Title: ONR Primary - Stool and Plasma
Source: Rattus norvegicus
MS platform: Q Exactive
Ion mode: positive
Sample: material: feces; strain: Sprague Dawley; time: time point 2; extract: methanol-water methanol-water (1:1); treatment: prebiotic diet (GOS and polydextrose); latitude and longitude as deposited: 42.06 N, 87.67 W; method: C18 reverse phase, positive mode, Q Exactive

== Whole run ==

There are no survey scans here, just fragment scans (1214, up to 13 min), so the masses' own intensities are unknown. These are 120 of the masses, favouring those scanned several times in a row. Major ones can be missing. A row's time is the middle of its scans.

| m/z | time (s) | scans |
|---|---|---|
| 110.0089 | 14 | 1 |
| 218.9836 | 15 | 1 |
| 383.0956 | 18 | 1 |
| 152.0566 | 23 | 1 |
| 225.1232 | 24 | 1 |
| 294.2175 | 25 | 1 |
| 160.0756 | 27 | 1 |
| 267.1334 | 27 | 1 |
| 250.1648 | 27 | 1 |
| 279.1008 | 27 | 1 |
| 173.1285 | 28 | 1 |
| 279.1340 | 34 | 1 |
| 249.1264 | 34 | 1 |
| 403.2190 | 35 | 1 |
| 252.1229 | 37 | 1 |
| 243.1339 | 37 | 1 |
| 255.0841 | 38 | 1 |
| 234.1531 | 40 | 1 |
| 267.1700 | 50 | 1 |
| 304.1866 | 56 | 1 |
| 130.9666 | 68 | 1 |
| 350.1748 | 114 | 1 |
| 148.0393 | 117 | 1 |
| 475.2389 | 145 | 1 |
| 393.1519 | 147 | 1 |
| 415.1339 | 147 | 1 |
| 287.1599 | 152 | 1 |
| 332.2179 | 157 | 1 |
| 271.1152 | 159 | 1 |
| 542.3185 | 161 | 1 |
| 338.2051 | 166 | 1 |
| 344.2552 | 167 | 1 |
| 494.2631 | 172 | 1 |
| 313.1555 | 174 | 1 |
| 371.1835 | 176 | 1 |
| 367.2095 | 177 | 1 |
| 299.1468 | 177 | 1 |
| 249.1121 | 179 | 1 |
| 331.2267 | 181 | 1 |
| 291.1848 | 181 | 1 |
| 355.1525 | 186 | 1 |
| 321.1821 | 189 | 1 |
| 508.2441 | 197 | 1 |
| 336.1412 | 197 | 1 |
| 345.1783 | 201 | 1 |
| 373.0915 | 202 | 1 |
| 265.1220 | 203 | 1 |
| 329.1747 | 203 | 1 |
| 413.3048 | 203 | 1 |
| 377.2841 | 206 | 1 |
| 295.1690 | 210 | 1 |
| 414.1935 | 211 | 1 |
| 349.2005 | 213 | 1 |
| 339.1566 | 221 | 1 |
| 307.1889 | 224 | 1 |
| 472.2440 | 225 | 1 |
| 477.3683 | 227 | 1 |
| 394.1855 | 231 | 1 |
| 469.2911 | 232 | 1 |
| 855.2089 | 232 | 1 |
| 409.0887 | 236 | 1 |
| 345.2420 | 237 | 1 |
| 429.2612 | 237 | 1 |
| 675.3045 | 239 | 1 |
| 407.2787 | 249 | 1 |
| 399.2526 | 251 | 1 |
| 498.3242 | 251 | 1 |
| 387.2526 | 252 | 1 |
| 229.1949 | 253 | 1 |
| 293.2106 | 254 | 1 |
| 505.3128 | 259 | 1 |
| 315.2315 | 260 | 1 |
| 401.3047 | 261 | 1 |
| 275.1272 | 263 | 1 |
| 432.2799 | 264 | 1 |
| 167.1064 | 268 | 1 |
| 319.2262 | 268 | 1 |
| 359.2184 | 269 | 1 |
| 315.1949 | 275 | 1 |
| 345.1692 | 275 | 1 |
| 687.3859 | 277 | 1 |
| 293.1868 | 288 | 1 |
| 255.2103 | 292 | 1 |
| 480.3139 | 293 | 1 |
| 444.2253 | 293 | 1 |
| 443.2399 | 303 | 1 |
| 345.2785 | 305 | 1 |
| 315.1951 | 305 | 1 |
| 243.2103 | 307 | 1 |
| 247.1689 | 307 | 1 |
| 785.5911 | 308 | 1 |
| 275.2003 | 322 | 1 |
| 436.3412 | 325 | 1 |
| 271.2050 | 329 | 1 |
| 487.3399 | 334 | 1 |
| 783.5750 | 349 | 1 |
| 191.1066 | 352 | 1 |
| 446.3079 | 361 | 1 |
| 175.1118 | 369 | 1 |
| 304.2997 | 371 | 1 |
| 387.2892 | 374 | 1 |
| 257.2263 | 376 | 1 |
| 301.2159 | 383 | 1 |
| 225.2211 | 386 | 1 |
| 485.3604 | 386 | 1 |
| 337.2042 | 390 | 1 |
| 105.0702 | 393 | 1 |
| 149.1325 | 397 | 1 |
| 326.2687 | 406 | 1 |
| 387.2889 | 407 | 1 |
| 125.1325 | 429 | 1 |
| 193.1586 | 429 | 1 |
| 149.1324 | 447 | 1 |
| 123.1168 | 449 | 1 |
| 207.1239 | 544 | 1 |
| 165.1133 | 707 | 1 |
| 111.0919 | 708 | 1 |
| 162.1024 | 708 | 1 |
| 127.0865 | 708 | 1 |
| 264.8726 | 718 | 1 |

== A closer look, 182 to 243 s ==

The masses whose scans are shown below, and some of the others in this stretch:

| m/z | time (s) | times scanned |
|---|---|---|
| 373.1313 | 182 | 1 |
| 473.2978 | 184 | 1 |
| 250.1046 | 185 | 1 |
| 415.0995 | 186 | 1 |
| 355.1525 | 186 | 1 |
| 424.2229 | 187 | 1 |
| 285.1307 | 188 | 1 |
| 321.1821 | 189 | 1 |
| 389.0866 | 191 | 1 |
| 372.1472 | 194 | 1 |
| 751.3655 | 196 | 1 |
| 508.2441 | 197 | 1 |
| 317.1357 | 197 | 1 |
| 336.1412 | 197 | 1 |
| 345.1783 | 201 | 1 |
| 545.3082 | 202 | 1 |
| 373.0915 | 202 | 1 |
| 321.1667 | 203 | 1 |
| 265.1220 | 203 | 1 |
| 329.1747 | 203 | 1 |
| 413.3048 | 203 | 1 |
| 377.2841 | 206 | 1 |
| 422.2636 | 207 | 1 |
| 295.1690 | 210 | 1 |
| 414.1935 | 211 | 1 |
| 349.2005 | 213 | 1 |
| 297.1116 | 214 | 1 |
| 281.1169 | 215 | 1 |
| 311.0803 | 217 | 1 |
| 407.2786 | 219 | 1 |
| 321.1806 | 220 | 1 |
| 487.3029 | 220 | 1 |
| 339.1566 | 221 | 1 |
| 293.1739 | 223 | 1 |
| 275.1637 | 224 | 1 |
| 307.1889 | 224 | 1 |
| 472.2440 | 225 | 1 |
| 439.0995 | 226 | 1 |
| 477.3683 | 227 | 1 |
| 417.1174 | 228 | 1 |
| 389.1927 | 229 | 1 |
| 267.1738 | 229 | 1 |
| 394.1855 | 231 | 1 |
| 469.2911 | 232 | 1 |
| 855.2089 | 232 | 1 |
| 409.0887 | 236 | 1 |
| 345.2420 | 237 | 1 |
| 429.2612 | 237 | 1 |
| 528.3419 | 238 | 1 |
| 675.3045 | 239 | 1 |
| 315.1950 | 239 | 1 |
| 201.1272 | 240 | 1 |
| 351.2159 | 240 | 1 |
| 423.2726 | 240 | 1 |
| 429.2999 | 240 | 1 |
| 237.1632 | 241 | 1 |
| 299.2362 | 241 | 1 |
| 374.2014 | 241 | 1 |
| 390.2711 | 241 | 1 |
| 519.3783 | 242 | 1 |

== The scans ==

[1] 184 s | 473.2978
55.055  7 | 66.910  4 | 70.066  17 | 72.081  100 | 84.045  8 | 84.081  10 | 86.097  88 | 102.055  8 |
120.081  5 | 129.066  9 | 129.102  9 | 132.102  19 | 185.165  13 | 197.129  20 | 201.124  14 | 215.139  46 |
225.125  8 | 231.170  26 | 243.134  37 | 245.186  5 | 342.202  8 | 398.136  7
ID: Likely formula C22H40N4O7 ([M+H]+, ion C22H41N4O7+). (p = 0.98).
Peak formulas, by exact mass:
  55.055 C4H7+
  70.066 C4H8N+
  72.081 C4H10N+
  84.045 C4H6NO+
  84.081 C5H10N+
  86.097 C5H12N+
  102.055 C4H8NO2+
  120.081 C8H10N+
  129.066 C5H9N2O2+
  129.102 C6H13N2O+
  132.102 C6H14NO2+
  185.165 C10H21N2O+
  197.129 C10H17N2O2+
  201.124 C9H17N2O3+
  215.139 C10H19N2O3+
  231.170 C11H23N2O3+
  243.134 C11H19N2O4+
  245.186 C12H25N2O3+
  342.202 C16H28N3O5+

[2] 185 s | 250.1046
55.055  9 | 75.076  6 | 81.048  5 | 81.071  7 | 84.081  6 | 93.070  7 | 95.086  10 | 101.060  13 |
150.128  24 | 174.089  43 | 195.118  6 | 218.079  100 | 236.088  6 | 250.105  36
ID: Likely formula C11H17NO4 ([M+Na]+, ion C11H17NNaO4+). (p = 0.95).
Peak formulas, by exact mass:
  55.055 C4H7+
  81.071 C6H9+
  84.081 C5H10N+
  93.070 C7H9+
  95.086 C7H11+
  101.060 C5H9O2+
  174.089 C9H13NNaO+ (loss of C2H4O3)
  218.079 C10H13NNaO3+ (loss of CH4O)
  236.088 C10H15NNaO4+ (loss of CH2)
  250.105 C11H17NNaO4+ (precursor)

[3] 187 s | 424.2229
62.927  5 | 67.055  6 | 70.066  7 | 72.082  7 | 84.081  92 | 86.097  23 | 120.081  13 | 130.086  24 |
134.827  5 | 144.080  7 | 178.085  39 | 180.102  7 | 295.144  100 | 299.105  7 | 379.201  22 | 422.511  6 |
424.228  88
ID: Losses from the precursor: CH3NO to 379.201. Low-mass fragments fit 130.086 C6H12NO2+, 120.081 C8H10N+, 86.097 C5H12N+, 84.081 C5H10N+. Possible markers: 86.097 (leucine or isoleucine immonium), 84.081 (lysine or pipecolate immonium).

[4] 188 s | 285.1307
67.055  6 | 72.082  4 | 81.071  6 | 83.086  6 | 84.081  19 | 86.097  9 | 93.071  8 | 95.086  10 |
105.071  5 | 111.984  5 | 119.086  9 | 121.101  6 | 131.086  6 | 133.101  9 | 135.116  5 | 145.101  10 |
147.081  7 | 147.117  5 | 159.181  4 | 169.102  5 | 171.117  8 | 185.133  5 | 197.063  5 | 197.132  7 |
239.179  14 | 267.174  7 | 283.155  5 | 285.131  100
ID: Low-mass fragments fit 171.117 C13H15+, 169.102 C13H13+, 147.117 C11H15+, 145.101 C11H13+, 135.116 C10H15+, 133.101 C10H13+, 131.086 C10H11+, 121.101 C9H13+, 119.086 C9H11+, 95.086 C7H11+, 86.097 C5H12N+, 83.086 C6H11+. Possible markers: 86.097 (leucine or isoleucine immonium).

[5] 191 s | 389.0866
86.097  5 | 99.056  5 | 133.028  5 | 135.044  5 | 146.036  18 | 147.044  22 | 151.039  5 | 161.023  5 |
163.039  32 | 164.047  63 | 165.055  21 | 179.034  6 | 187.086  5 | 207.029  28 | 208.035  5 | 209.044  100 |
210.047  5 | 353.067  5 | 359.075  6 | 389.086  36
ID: Likely formula C19H16O9 ([M+H]+, ion C19H17O9+). (p = 0.98). Class: Coumarinolignans.
Peak formulas, by exact mass:
  133.028 C8H5O2+
  135.044 C8H7O2+
  146.036 C9H6O2+•
  147.044 C9H7O2+
  151.039 C8H7O3+
  161.023 C9H5O3+
  163.039 C9H7O3+
  164.047 C9H8O3+•
  165.055 C9H9O3+
  179.034 C9H7O4+
  207.029 C10H7O5+
  209.044 C10H9O5+
  353.067 C19H13O7+ (loss of 2 H2O)
  389.086 C19H17O9+ (precursor)

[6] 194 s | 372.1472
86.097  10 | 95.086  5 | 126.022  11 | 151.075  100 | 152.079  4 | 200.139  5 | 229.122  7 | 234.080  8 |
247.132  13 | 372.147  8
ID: Likely formula C17H25NO6S ([M+H]+, ion C17H26NO6S+). (p = 0.88). Class: Benzopyrans.
Possible structures for C17H25NO6S [M+H]+ (probability):
  Cc1c(O)cc2c(c1C)OC(C)(CCC(=O)NCCS(=O)(=O)O)CC2 (in silico), p=19%
  not listed, p=81%
Peak formulas, by exact mass:
  86.097 C5H12N+
  95.086 C7H11+
  126.022 C2H8NO3S+
  151.075 C9H11O2+
  229.122 C15H17O2+
  234.080 C9H16NO4S+
  247.132 C15H19O3+
  372.147 C17H26NO6S+ (precursor)

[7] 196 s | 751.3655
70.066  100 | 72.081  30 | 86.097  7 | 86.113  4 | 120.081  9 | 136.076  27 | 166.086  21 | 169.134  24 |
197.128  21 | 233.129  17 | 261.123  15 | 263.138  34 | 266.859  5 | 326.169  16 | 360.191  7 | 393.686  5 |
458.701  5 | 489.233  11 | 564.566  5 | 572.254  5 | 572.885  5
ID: [M+H]+ of C38H50N6O10; a weak lead is CC(C)C(NC(=O)C1CCCN1C(=O)C(N)Cc1ccc(O)cc1)C(=O)NC(CCC(=O)O)C(=O)N1CCCC1C(=O)NC(Cc1ccccc1)C(=O)O or something close to it. (p = 0.62).
Peak formulas, by exact mass:
  70.066 C4H8N+
  72.081 C4H10N+
  86.097 C5H12N+
  120.081 C8H10N+
  136.076 C8H10NO+
  166.086 C9H12NO2+
  169.134 C9H17N2O+
  197.128 C10H17N2O2+
  233.129 C13H17N2O2+
  261.123 C14H17N2O3+
  263.138 C14H19N2O3+
  360.191 C19H26N3O4+
  489.233 C24H33N4O7+
  572.254 C36H34N3O4+

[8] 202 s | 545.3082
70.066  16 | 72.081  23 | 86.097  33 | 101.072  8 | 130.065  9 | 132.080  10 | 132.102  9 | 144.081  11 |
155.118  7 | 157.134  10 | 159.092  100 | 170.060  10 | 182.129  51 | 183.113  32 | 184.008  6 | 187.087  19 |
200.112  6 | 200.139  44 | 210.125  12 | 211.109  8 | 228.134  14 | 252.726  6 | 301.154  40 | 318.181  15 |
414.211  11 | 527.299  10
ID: Likely formula C27H40N6O6 ([M+H]+, ion C27H41N6O6+). (p = 0.99). Class: Polypeptides.
Peak formulas, by exact mass:
  70.066 C4H8N+
  72.081 C4H10N+
  86.097 C5H12N+
  101.072 C4H9N2O+
  130.065 C9H8N+
  132.080 C9H10N+
  132.102 C6H14NO2+
  144.081 C10H10N+
  155.118 C8H15N2O+
  157.134 C8H17N2O+
  159.092 C10H11N2+
  170.060 C11H8NO+
  182.129 C9H16N3O+
  183.113 C9H15N2O2+
  187.087 C11H11N2O+
  200.139 C9H18N3O2+
  210.125 C10H16N3O2+
  211.109 C10H15N2O3+
  228.134 C10H18N3O3+
  301.154 C17H21N2O3+
  318.181 C17H24N3O3+
  527.299 C27H39N6O5+ (loss of H2O)

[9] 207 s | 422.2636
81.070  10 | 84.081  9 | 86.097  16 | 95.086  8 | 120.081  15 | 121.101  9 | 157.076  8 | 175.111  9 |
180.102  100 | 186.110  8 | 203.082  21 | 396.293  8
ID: Tentative composition C22H36N3O5+. This scan alone may not settle the call. (p = 0.75).
Possible structures for C22H32N2O5 [M+NH4]+ (probability):
  COC(=O)C(Cc1ccccc1)NC(=O)C1CCC(NC(=O)OC(C)(C)C)CC1 (in silico), p=6%
  COC(=O)C(Cc1ccccc1)NC(=O)C1(NC(=O)OC(C)(C)C)CCCCC1, p=5%
  not listed, p=89%
Peak formulas, by exact mass:
  81.070 C6H9+
  84.081 C5H10N+
  86.097 C5H12N+
  95.086 C7H11+
  120.081 C8H10N+
  121.101 C9H13+
  157.076 C10H9N2+
  175.111 C12H15O+
  180.102 C10H14NO2+
  203.082 C11H11N2O2+

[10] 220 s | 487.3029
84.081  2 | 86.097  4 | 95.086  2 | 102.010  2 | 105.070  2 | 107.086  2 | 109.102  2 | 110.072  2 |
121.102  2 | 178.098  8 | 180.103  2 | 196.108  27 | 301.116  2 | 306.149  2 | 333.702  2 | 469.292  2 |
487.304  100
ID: Composition C25H39N6O4+; not identified further. (p = 0.92).
Peak formulas, by exact mass:
  84.081 C5H10N+
  86.097 C5H12N+
  95.086 C7H11+
  105.070 C8H9+
  107.086 C8H11+
  109.102 C8H13+
  110.072 C5H8N3+
  121.102 C9H13+
  178.098 C9H12N3O+
  196.108 C9H14N3O2+
  469.292 C25H37N6O3+ (loss of H2O)
  487.304 C25H39N6O4+ (precursor)

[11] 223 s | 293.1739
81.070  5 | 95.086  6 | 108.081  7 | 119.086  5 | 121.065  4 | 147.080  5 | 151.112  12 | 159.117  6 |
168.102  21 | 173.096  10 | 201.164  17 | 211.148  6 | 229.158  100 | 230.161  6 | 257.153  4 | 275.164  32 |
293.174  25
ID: Tentative composition C17H25O4+. (p = 0.80).
Peak formulas, by exact mass:
  81.070 C6H9+
  95.086 C7H11+
  119.086 C9H11+
  121.065 C8H9O+
  147.080 C10H11O+
  151.112 C10H15O+
  159.117 C12H15+
  173.096 C12H13O+
  201.164 C15H21+ (loss of C2H4O4)
  211.148 C16H19+
  229.158 C16H21O+ (loss of CH2O2 + H2O)
  257.153 C17H21O2+ (loss of 2 H2O)
  275.164 C17H23O3+ (loss of H2O)
  293.174 C17H25O4+ (precursor)

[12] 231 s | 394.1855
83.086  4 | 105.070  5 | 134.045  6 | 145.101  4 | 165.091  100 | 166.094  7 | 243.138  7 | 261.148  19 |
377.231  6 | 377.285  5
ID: Composition C20H28NO7+; not identified further. (p = 0.99). Class: Carboxylic acids and derivatives.
Peak formulas, by exact mass:
  83.086 C6H11+
  105.070 C8H9+
  134.045 C4H8NO4+
  145.101 C11H13+
  165.091 C10H13O2+
  243.138 C16H19O2+
  261.148 C16H21O3+

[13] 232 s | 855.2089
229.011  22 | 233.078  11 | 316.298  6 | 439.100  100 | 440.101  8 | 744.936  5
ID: Composition C42H40NaO18+; not identified further. (p = 0.98).
Peak formulas, by exact mass:
  229.011 C10H6NaO5+
  233.078 C11H14NaO4+
  439.100 C21H20NaO9+

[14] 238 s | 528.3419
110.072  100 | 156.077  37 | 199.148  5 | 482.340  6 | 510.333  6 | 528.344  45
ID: Composition C30H46N3O5+; not identified further. (p = 1.00). Class: Steroids and steroid derivatives.
Peak formulas, by exact mass:
  110.072 C5H8N3+
  156.077 C6H10N3O2+
  199.148 C15H19+
  482.340 C29H44N3O3+ (loss of CH2O2)
  510.333 C30H44N3O4+ (loss of H2O)
  528.344 C30H46N3O5+ (precursor)

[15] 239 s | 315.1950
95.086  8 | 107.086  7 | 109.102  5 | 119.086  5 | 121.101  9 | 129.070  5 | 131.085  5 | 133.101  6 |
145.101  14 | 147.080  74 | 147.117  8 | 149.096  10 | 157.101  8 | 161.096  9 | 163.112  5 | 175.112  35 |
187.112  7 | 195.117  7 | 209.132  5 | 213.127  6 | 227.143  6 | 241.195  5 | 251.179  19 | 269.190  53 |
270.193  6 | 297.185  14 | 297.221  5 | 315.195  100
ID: Composition C20H27O3+; not identified further. (p = 1.00).
Peak formulas, by exact mass:
  95.086 C7H11+
  107.086 C8H11+
  109.102 C8H13+
  119.086 C9H11+
  121.101 C9H13+
  129.070 C10H9+
  131.085 C10H11+
  133.101 C10H13+
  145.101 C11H13+
  147.080 C10H11O+
  147.117 C11H15+
  149.096 C10H13O+
  157.101 C12H13+
  161.096 C11H13O+
  163.112 C11H15O+
  175.112 C12H15O+
  187.112 C13H15O+
  195.117 C15H15+
  209.132 C16H17+
  213.127 C15H17O+
  227.143 C16H19O+ (loss of C4H8O2)
  241.195 C18H25+ (loss of C2H2O3)
  251.179 C19H23+ (loss of CH2O2 + H2O)
  269.190 C19H25O+ (loss of CH2O2)
  297.185 C20H25O2+ (loss of H2O)
  315.195 C20H27O3+ (precursor)

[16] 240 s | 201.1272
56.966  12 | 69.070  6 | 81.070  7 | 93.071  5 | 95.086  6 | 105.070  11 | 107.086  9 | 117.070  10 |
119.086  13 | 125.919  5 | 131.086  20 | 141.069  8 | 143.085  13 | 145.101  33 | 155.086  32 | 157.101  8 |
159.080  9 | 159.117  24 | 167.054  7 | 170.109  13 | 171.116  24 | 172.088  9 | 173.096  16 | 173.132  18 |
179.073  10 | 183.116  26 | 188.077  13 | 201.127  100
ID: Composition C14H17O+; not identified further. (p = 1.00).
Peak formulas, by exact mass:
  69.070 C5H9+
  81.070 C6H9+
  93.071 C7H9+
  95.086 C7H11+
  105.070 C8H9+ (loss of C6H8O)
  107.086 C8H11+ (loss of C6H6O)
  117.070 C9H9+ (loss of C5H8O)
  119.086 C9H11+ (loss of C5H6O)
  131.086 C10H11+ (loss of C4H6O)
  141.069 C11H9+ (loss of C3H8O)
  143.085 C11H11+ (loss of C3H6O)
  145.101 C11H13+ (loss of C3H4O)
  155.086 C12H11+ (loss of C2H6O)
  157.101 C12H13+ (loss of C2H4O)
  159.080 C11H11O+ (loss of C3H6)
  159.117 C12H15+ (loss of C2H2O)
  170.109 C13H14+•
  171.116 C13H15+ (loss of CH2O)
  172.088 C12H12O+•
  173.096 C12H13O+ (loss of C2H4)
  173.132 C13H17+ (loss of CO)
  183.116 C14H15+ (loss of H2O)
  201.127 C14H17O+ (precursor)

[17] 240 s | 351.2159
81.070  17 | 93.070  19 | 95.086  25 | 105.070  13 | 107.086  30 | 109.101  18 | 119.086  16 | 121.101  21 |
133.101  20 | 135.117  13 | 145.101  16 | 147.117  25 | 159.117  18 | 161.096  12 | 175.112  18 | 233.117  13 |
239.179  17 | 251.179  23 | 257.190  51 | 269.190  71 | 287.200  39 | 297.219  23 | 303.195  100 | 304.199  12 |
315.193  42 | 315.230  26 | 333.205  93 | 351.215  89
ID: Composition C20H31O5+; not identified further. (p = 1.00).
Peak formulas, by exact mass:
  81.070 C6H9+
  93.070 C7H9+
  95.086 C7H11+
  105.070 C8H9+
  107.086 C8H11+
  109.101 C8H13+
  119.086 C9H11+
  121.101 C9H13+
  133.101 C10H13+
  135.117 C10H15+
  145.101 C11H13+
  147.117 C11H15+
  159.117 C12H15+
  161.096 C11H13O+
  175.112 C12H15O+
  233.117 C14H17O3+
  239.179 C18H23+
  251.179 C19H23+
  257.190 C18H25O+ (loss of C2H6O4)
  269.190 C19H25O+
  287.200 C19H27O2+ (loss of CH2O2 + H2O)
  303.195 C19H27O3+ (loss of CH4O2)
  333.205 C20H29O4+ (loss of H2O)
  351.215 C20H31O5+ (precursor)

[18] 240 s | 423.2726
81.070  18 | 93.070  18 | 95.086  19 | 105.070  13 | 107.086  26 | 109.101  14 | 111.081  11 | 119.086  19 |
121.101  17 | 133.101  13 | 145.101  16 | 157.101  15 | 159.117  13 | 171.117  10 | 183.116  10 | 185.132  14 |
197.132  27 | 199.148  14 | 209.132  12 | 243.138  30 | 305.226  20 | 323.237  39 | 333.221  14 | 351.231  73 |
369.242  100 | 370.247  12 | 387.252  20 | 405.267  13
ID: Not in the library, but it fragments like 3-alpha-7-beta-12-keto (CC(CCC(=O)O)C1CCC2C3C(O)CC4CC(O)CCC4(C)C3CC(=O)C12C) offset by +15.9949 = +O. So [M+H]+ of C24H38O6. Likely change: an extra oxygen (hydroxylated or oxidized form). The scaffold is a hypothesis.
Peak formulas, by exact mass:
  81.070 C6H9+
  93.070 C7H9+
  95.086 C7H11+
  105.070 C8H9+
  107.086 C8H11+
  109.101 C8H13+
  111.081 C7H11O+
  119.086 C9H11+
  121.101 C9H13+
  133.101 C10H13+
  145.101 C11H13+
  157.101 C12H13+
  159.117 C12H15+
  171.117 C13H15+
  183.116 C14H15+
  185.132 C14H17+
  197.132 C15H17+
  199.148 C15H19+
  209.132 C16H17+
  323.237 C23H31O+
  333.221 C24H29O+
  351.231 C24H31O2+
  369.242 C24H33O3+ (loss of 3 H2O)
  387.252 C24H35O4+ (loss of 2 H2O)

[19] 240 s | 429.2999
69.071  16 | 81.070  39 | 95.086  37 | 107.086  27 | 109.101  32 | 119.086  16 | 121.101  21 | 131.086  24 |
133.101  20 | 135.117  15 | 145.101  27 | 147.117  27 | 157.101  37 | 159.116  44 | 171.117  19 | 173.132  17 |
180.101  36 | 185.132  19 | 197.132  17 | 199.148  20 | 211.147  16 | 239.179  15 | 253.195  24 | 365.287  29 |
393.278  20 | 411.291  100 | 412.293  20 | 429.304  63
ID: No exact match. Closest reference: Gitoxigenin, CC12CCC(O)CC1CCC1C2CCC2(C)C(C3=CC(=O)OC3)C(O)CC12O ([M+H-H2O]+ 373.2373), shifted by +56.0626 (+C4H8). Ion formula C27H41O4+. Treat the relationship as a lead only.
Peak formulas, by exact mass:
  81.070 C6H9+
  95.086 C7H11+
  107.086 C8H11+
  109.101 C8H13+
  119.086 C9H11+
  121.101 C9H13+
  131.086 C10H11+
  133.101 C10H13+
  135.117 C10H15+
  145.101 C11H13+
  147.117 C11H15+
  157.101 C12H13+
  159.116 C12H15+
  171.117 C13H15+
  173.132 C13H17+
  185.132 C14H17+
  197.132 C15H17+
  199.148 C15H19+
  239.179 C18H23+
  253.195 C19H25+
  393.278 C27H37O2+ (loss of 2 H2O)
  411.291 C27H39O3+ (loss of H2O)
  429.304 C27H41O4+ (precursor)

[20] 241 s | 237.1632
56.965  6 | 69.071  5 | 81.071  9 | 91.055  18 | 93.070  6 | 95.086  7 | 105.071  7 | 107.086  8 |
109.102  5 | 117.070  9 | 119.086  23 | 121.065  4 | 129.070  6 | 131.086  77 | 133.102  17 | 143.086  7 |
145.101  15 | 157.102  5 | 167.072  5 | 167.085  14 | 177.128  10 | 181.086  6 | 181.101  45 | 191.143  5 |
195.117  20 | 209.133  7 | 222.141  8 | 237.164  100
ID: Composition C18H21+; not identified further. (p = 0.97).
Peak formulas, by exact mass:
  69.071 C5H9+
  81.071 C6H9+
  91.055 C7H7+
  93.070 C7H9+
  95.086 C7H11+
  105.071 C8H9+
  107.086 C8H11+
  109.102 C8H13+
  117.070 C9H9+
  119.086 C9H11+
  129.070 C10H9+
  131.086 C10H11+
  133.102 C10H13+
  143.086 C11H11+ (loss of C7H10)
  145.101 C11H13+ (loss of C7H8)
  157.102 C12H13+ (loss of C6H8)
  167.085 C13H11+ (loss of C5H10)
  181.101 C14H13+ (loss of C4H8)
  195.117 C15H15+ (loss of C3H6)
  209.133 C16H17+ (loss of C2H4)
  222.141 C17H18+•
  237.164 C18H21+ (precursor)

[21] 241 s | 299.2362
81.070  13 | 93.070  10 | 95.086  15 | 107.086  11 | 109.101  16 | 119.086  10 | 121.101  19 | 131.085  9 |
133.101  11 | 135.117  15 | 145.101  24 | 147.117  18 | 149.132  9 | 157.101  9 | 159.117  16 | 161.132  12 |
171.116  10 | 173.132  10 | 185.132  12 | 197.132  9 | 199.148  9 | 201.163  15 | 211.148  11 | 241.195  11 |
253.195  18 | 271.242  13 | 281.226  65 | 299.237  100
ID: Composition C21H31O+; not identified further. (p = 1.00).
Peak formulas, by exact mass:
  81.070 C6H9+
  93.070 C7H9+
  95.086 C7H11+
  107.086 C8H11+
  109.101 C8H13+
  119.086 C9H11+
  121.101 C9H13+
  131.085 C10H11+
  133.101 C10H13+
  135.117 C10H15+
  145.101 C11H13+
  147.117 C11H15+
  149.132 C11H17+
  157.101 C12H13+
  159.117 C12H15+
  161.132 C12H17+
  171.116 C13H15+
  173.132 C13H17+
  185.132 C14H17+
  197.132 C15H17+
  199.148 C15H19+
  201.163 C15H21+ (loss of C6H10O)
  211.148 C16H19+ (loss of C5H12O)
  241.195 C18H25+ (loss of C3H6O)
  253.195 C19H25+ (loss of C2H6O)
  271.242 C20H31+ (loss of CO)
  281.226 C21H29+ (loss of H2O)
  299.237 C21H31O+ (precursor)

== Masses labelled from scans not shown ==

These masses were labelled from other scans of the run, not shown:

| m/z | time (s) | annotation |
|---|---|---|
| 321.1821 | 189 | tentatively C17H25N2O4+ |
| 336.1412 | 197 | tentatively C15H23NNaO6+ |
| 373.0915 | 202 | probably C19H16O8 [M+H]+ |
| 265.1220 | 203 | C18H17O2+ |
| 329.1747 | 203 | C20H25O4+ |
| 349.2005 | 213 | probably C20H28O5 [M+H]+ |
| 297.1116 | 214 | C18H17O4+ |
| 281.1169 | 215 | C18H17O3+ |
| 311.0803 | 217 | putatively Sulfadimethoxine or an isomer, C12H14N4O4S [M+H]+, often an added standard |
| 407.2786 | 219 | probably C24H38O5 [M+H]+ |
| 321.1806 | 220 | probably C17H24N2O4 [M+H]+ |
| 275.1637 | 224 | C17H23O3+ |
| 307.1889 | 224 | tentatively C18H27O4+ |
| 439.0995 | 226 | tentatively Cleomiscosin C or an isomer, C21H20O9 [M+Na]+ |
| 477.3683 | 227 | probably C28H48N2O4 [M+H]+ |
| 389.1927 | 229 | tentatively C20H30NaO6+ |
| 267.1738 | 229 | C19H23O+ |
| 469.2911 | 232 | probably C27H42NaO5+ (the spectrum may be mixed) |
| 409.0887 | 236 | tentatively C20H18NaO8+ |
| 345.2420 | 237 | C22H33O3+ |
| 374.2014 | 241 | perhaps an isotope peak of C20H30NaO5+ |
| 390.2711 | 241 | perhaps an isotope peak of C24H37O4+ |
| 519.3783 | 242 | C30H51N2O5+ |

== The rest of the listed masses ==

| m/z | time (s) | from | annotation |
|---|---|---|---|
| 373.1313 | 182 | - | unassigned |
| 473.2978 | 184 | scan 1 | probably C22H40N4O7 [M+H]+ |
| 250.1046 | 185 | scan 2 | probably C11H17NO4 [M+Na]+ |
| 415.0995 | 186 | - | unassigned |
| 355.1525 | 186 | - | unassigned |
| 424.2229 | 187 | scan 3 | unassigned |
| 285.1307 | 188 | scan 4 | unassigned |
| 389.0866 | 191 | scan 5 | probably C19H16O9 [M+H]+ |
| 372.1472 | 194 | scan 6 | probably C17H25NO6S [M+H]+ |
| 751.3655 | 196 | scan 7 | tentatively CC(C)C(NC(=O)C1CCCN1C(=O)C(N)Cc1ccc(O)cc1)C(=O)NC(CCC(=O)O)C(=O)N1CCCC1C(=O)NC(Cc1ccccc1)C(=O)O or an isomer, C38H50N6O10 [M+H]+ |
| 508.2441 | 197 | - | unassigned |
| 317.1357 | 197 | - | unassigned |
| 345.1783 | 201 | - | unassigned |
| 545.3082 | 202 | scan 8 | probably C27H40N6O6 [M+H]+ |
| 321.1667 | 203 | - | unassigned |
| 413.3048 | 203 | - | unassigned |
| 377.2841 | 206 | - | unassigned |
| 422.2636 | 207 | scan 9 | tentatively C22H36N3O5+ |
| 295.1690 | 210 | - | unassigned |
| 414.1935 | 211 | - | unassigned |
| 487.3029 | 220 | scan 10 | C25H39N6O4+ |
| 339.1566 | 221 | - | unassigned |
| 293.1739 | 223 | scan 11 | tentatively C17H25O4+ |
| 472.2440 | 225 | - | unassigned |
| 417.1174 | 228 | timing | probably [M+H]+ of the molecule that gives 439.0995 (tentatively Cleomiscosin C or an isomer) |
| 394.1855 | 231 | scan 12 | C20H28NO7+ |
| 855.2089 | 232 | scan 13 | C42H40NaO18+ |
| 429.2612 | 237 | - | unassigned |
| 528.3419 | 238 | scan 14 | C30H46N3O5+ |
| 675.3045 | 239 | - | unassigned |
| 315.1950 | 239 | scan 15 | C20H27O3+ |
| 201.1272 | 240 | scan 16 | C14H17O+ |
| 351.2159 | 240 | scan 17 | C20H31O5+ |
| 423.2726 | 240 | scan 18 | probably C24H38O6 [M+H]+ |
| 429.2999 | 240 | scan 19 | C27H41O4+ |
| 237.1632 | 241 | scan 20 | C18H21+ |
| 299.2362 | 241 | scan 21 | C21H31O+ |

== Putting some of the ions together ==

- At 226 s, 2 masses probably come from one molecule, tentatively Cleomiscosin C or an isomer (C21H20O9): 439.0995 [M+Na]+ and 417.1174 [M+H]+.